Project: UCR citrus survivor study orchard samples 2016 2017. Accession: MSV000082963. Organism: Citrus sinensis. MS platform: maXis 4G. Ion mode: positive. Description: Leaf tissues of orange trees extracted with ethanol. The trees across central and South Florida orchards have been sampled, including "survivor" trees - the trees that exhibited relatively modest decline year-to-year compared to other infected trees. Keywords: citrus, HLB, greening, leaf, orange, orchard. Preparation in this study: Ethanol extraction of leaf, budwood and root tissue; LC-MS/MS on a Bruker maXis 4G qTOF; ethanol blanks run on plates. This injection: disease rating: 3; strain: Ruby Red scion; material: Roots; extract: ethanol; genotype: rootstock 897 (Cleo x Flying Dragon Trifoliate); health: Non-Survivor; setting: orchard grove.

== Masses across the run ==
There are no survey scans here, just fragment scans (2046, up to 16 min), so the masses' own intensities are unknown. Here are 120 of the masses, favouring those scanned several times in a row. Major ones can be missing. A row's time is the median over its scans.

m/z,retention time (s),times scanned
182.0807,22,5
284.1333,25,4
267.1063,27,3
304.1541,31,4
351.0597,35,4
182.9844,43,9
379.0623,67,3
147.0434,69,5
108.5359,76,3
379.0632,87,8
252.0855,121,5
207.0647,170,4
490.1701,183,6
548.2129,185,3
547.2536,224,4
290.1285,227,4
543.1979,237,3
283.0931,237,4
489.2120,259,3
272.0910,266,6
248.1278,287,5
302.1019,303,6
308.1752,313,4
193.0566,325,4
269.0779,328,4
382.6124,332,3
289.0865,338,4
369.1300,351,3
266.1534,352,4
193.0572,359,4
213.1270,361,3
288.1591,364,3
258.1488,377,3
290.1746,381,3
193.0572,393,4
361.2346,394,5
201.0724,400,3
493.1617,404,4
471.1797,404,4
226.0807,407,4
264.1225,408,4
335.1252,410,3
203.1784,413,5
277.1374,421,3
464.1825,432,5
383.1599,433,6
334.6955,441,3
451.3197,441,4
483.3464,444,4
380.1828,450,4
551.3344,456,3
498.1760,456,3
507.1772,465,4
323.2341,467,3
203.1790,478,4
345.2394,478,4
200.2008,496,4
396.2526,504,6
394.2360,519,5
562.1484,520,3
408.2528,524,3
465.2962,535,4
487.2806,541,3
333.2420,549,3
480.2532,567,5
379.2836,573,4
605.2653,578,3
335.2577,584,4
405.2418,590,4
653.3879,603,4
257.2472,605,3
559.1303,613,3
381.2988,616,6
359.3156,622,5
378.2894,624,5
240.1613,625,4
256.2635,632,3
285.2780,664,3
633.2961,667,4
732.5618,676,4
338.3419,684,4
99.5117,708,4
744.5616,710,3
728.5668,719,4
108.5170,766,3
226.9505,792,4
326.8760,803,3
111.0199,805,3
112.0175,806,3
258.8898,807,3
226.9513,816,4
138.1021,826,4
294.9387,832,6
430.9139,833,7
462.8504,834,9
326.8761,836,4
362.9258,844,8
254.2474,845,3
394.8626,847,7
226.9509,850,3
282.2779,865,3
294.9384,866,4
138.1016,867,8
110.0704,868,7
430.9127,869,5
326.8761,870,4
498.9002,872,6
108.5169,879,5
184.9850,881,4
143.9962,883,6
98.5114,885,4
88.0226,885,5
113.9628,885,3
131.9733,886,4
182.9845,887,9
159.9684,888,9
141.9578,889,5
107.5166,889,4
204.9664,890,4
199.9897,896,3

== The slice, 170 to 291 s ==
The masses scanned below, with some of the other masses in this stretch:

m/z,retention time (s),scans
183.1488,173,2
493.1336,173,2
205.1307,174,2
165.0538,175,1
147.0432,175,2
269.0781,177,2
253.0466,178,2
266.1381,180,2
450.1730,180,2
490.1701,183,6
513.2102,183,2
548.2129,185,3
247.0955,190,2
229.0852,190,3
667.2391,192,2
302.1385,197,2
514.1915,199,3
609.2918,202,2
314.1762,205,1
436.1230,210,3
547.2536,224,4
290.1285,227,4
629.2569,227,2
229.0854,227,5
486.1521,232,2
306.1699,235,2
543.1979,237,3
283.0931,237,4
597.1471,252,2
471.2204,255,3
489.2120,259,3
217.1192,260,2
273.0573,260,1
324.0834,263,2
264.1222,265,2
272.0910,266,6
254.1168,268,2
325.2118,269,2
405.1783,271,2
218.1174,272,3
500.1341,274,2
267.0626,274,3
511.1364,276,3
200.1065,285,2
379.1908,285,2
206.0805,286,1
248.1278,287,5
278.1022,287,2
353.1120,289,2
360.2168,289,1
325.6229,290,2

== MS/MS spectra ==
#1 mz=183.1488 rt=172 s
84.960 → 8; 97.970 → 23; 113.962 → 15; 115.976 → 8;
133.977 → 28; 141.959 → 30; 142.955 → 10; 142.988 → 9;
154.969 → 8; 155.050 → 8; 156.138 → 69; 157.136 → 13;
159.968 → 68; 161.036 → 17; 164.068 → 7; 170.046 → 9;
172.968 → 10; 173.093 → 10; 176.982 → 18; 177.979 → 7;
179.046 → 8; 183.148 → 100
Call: Ion formula C10H19N2O+; adduct and structure open. A better scan would help confirm this. Much of the strong signal is not assigned to this ion.

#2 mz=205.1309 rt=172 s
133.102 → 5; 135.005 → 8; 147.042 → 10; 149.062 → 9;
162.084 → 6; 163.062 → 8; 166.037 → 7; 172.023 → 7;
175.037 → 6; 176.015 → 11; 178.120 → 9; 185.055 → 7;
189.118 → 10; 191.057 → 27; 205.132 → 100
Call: Ion formula C10H18N2NaO+; adduct and structure open. A better scan would help confirm this.

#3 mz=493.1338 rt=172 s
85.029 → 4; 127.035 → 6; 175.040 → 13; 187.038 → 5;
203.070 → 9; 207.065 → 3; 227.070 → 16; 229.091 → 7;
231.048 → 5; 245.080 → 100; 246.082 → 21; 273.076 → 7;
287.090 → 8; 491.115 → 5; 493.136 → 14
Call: Ion formula C23H25O12+; adduct and structure open. Confidence 0.99.
Peaks: 187.038 C11H7O3+; 203.070 C12H11O3+; 227.070 C14H11O3+; 229.091 C7H17O8+; 231.048 C9H11O7+; 245.080 C14H13O4+; 273.076 C15H13O5+; 287.090 C16H15O5+; 493.136 C23H25O12+ precursor

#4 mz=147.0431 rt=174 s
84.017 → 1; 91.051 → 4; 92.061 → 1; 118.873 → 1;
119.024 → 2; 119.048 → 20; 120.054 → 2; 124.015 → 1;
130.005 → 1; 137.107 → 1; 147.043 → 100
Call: Ion formula C9H7O2+; adduct and structure open. A better scan would help confirm this. Confidence 0.96.
Peaks: 119.048 C8H7O+; 147.043 C9H7O2+ precursor

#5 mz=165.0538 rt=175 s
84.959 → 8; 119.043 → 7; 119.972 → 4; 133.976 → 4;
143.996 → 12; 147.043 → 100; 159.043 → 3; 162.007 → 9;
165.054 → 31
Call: Ion formula C9H9O3+; adduct and structure open. A better scan would help confirm this. Confidence 0.95.
Peaks: 147.043 C9H7O2+; 165.054 C9H9O3+ precursor

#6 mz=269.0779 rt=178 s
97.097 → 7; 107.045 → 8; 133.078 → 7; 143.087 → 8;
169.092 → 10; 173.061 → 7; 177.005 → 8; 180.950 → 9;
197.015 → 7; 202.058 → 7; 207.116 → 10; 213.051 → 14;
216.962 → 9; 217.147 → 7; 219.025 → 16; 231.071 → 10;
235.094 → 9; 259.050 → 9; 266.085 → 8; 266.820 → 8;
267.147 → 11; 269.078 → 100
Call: Tentative composition C14H14NaO4+. Another ion of the same compound would help confirm this.

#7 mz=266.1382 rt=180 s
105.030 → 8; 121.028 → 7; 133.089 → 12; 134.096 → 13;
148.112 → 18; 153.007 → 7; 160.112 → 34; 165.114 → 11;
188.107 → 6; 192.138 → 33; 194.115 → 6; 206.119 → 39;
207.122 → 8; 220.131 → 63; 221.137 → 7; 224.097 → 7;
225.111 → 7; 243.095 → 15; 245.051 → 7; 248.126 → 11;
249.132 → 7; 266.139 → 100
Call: Ion formula C14H20NO4+; adduct and structure open. Confidence 1.00.
Peaks: 121.028 C7H5O2+; 134.096 C9H12N+; 148.112 C10H14N+; 160.112 C11H14N+; 188.107 C12H14NO+; 192.138 C12H18NO+; 194.115 C11H16NO2+; 220.131 C13H18NO2+; 225.111 C12H17O4+; 248.126 C14H18NO3+; 266.139 C14H20NO4+ precursor

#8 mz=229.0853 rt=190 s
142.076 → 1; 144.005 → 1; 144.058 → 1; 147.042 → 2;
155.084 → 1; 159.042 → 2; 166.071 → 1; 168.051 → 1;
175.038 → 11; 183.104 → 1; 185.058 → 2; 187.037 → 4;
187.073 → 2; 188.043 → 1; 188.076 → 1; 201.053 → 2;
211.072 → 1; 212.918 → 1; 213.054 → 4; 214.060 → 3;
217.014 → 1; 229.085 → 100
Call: Ion formula C14H13O3+; adduct and structure open. May be an in-source fragment. Confidence 1.00.
Peaks: 155.084 C12H11+; 159.042 C10H7O2+; 175.038 C10H7O3+; 185.058 C12H9O2+; 187.037 C11H7O3+; 187.073 C12H11O2+; 201.053 C12H9O3+; 213.054 C13H9O3+; 229.085 C14H13O3+ precursor

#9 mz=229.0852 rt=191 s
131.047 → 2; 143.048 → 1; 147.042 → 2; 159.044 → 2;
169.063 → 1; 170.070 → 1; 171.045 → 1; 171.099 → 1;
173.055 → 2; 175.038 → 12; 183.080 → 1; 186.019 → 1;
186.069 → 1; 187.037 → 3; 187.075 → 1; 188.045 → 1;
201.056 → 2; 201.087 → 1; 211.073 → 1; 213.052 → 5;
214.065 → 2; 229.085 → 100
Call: Ion formula C14H13O3+; adduct and structure open. May be an in-source fragment. Confidence 1.00.
Peaks: 131.047 C9H7O+; 143.048 C10H7O+; 159.044 C10H7O2+; 169.063 C12H9O+; 171.045 C11H7O2+; 175.038 C10H7O3+; 183.080 C13H11O+; 187.037 C11H7O3+; 187.075 C12H11O2+; 211.073 C14H11O2+; 213.052 C13H9O3+; 229.085 C14H13O3+ precursor

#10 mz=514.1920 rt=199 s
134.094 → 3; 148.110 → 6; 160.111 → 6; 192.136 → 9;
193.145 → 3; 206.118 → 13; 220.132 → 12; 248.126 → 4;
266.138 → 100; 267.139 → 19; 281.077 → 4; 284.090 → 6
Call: The ion is best explained as C21H31F3NO10+.

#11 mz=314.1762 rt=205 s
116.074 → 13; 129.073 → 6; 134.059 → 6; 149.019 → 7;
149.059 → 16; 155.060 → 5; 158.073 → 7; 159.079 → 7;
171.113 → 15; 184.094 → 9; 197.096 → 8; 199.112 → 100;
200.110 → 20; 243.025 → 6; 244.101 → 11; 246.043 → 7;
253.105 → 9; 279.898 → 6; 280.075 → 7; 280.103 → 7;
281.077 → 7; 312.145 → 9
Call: Tentative composition C19H24NO3+. Confidence 0.71.
Peaks: 134.059 C8H8NO+; 149.059 C9H9O2+; 159.079 C11H11O+; 197.096 C14H13O+; 199.112 C14H15O+

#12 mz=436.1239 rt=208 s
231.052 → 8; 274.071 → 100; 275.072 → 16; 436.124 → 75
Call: Likely formula C20H21NO10 ([M+H]+, ion C20H22NO10+). Confidence 0.92.
Peaks: 274.071 C14H12NO5+; 436.124 C20H22NO10+ precursor

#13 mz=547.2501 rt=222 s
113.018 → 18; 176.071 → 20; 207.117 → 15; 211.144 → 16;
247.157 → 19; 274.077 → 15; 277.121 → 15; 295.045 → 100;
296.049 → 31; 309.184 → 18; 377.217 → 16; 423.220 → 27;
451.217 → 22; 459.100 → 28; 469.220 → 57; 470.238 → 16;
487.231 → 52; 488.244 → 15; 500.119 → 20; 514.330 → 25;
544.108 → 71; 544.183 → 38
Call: Tentative composition C29H39O10+. A better scan would help confirm this.

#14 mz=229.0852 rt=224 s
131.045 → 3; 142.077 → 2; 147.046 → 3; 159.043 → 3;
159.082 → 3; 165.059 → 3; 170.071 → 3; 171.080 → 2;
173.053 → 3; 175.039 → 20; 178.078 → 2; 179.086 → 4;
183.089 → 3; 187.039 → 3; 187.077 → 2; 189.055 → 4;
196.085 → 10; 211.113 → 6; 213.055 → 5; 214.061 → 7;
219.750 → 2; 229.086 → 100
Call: Ion formula C14H13O3+; adduct and structure open. Confidence 0.98.
Ranked candidates: 0.15 Marmesin, CC(C)(O)C1Cc2cc3ccc(=O)oc3cc2O1 as [M+H-H2O]+; 0.06 2-prop-1-en-2-yl-2,3-dihydrofuro[2,3-g]chromen-6-one, C=C(C)C1Cc2cc3oc(=O)ccc3cc2O1 as [M+H]+; 0.79 not listed
Peaks: 159.043 C10H7O2+; 171.080 C12H11O+; 175.039 C10H7O3+; 187.039 C11H7O3+; 189.055 C11H9O3+; 213.055 C13H9O3+; 229.086 C14H13O3+ precursor

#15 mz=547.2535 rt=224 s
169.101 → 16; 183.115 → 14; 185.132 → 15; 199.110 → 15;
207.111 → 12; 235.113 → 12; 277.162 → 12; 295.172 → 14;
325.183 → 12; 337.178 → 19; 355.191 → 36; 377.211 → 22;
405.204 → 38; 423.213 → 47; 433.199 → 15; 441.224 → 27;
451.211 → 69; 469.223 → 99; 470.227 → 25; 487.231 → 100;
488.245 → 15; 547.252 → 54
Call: Ion formula C29H39O10+; adduct and structure open. Confidence 0.99.
Peaks: 169.101 C13H13+; 183.115 C14H15+; 185.132 C14H17+; 199.110 C14H15O+; 235.113 C17H15O+; 277.162 C13H25O6+; 295.172 C13H27O7+; 325.183 C14H29O8+; 337.178 C22H25O3+; 355.191 C22H27O4+; 377.211 C25H29O3+; 405.204 C26H29O4+; 423.213 C26H31O5+; 433.199 C27H29O5+; 441.224 C26H33O6+; 451.211 C27H31O6+; 469.223 C27H33O7+; 487.231 C27H35O8+; 547.252 C29H39O10+ precursor

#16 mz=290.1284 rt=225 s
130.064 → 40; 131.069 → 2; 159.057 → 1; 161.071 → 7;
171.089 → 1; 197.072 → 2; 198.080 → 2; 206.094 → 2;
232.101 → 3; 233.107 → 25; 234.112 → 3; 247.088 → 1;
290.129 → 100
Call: Likely formula C18H15N3O ([M+H]+, ion C18H16N3O+). Confidence 0.90.
Peaks: 130.064 C9H8N+; 161.071 C9H9N2O+; 233.107 C16H13N2+; 290.129 C18H16N3O+ precursor

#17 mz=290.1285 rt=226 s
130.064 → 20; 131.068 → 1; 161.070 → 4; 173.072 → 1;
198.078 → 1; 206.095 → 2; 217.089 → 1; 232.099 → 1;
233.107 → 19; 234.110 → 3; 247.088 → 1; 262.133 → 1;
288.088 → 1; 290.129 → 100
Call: Likely formula C18H15N3O ([M+H]+, ion C18H16N3O+). Confidence 0.91.
Peaks: 130.064 C9H8N+; 161.070 C9H9N2O+; 206.095 C15H12N+; 233.107 C16H13N2+; 290.129 C18H16N3O+ precursor

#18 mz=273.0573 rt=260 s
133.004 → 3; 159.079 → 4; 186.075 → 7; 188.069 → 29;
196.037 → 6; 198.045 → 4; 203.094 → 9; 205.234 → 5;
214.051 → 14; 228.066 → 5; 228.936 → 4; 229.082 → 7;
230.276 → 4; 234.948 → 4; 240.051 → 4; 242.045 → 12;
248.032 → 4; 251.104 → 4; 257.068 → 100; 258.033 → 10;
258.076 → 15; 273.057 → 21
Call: Likely metal adduct ion. Confidence 0.57.

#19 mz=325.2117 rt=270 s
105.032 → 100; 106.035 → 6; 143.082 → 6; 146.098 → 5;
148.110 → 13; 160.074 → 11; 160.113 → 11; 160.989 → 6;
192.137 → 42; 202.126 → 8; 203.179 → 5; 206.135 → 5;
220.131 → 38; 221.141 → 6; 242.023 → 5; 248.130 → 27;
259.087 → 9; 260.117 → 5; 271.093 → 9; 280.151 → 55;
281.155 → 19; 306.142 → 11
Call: Tentative composition C17H29N2O4+. A better scan would help confirm this. Confidence 0.70.
Ranked candidates for C17H25NO4 [M+NH4]+: 0.21 COCC(=O)N(c1c(C)cccc1C)C(C)C(=O)OC(C)C; 0.79 not listed
Peaks: 105.032 C7H5O+; 143.082 C6H11N2O2+; 192.137 C12H18NO+; 203.179 C15H23+; 220.131 C13H18NO2+; 280.151 C15H22NO4+

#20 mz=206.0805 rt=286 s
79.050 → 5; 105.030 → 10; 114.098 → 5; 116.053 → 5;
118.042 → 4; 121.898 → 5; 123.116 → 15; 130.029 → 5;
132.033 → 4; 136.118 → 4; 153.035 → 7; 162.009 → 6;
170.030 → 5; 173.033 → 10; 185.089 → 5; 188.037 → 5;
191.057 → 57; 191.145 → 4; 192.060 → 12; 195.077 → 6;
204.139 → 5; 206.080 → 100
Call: Ion formula C11H12NO3+; adduct and structure open. A better scan would help confirm this.

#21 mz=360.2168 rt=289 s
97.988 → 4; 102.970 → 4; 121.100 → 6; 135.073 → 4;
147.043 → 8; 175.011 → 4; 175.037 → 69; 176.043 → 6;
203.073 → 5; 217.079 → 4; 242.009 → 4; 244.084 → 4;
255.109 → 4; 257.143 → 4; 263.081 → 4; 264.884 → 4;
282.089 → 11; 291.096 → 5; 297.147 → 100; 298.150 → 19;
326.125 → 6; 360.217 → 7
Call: Tentative composition C21H30NO4+. Confidence 0.75.
Peaks: 97.988 C3NO3+; 121.100 C9H13+; 147.043 C9H7O2+; 175.037 C10H7O3+; 297.147 C19H21O3+; 360.217 C21H30NO4+ precursor

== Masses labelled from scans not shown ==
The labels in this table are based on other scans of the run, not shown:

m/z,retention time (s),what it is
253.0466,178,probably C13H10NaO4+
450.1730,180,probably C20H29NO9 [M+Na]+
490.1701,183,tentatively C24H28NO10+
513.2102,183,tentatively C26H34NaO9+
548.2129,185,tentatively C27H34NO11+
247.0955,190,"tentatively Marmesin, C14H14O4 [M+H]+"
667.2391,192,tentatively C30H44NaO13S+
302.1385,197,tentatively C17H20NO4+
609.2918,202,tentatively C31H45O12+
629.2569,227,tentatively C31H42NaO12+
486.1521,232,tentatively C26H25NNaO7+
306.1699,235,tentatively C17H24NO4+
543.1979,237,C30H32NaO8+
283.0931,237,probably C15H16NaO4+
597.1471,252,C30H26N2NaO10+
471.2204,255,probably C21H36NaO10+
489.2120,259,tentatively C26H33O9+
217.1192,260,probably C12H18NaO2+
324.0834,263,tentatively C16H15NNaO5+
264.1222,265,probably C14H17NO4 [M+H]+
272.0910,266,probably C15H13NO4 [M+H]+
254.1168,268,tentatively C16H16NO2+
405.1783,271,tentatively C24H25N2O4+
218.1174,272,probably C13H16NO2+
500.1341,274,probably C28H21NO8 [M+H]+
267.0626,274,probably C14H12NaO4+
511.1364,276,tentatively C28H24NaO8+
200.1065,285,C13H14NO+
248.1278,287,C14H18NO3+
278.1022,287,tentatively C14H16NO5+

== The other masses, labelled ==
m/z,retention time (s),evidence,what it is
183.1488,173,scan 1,probably C10H19N2O+ (the spectrum may be mixed)
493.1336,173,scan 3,C23H25O12+
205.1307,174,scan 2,probably C10H18N2NaO+
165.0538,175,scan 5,probably C9H9O3+
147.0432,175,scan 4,probably C9H7O2+
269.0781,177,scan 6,tentatively C14H14NaO4+
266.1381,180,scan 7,C14H20NO4+
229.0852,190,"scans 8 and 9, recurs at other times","C14H13O3+ (perhaps background, or a peak's tail)"
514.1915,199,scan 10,C21H31F3NO10+
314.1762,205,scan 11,tentatively C19H24NO3+
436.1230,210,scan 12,probably C20H21NO10 [M+H]+
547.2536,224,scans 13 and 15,tentatively C29H39O10+
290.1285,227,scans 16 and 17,probably C18H15N3O [M+H]+
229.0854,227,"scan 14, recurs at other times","C14H13O3+ (perhaps background, or a peak's tail)"
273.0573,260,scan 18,probably a metal adduct ion
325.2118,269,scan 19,tentatively C17H29N2O4+
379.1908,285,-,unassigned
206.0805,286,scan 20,probably C11H12NO3+
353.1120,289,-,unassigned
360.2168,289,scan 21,tentatively C21H30NO4+
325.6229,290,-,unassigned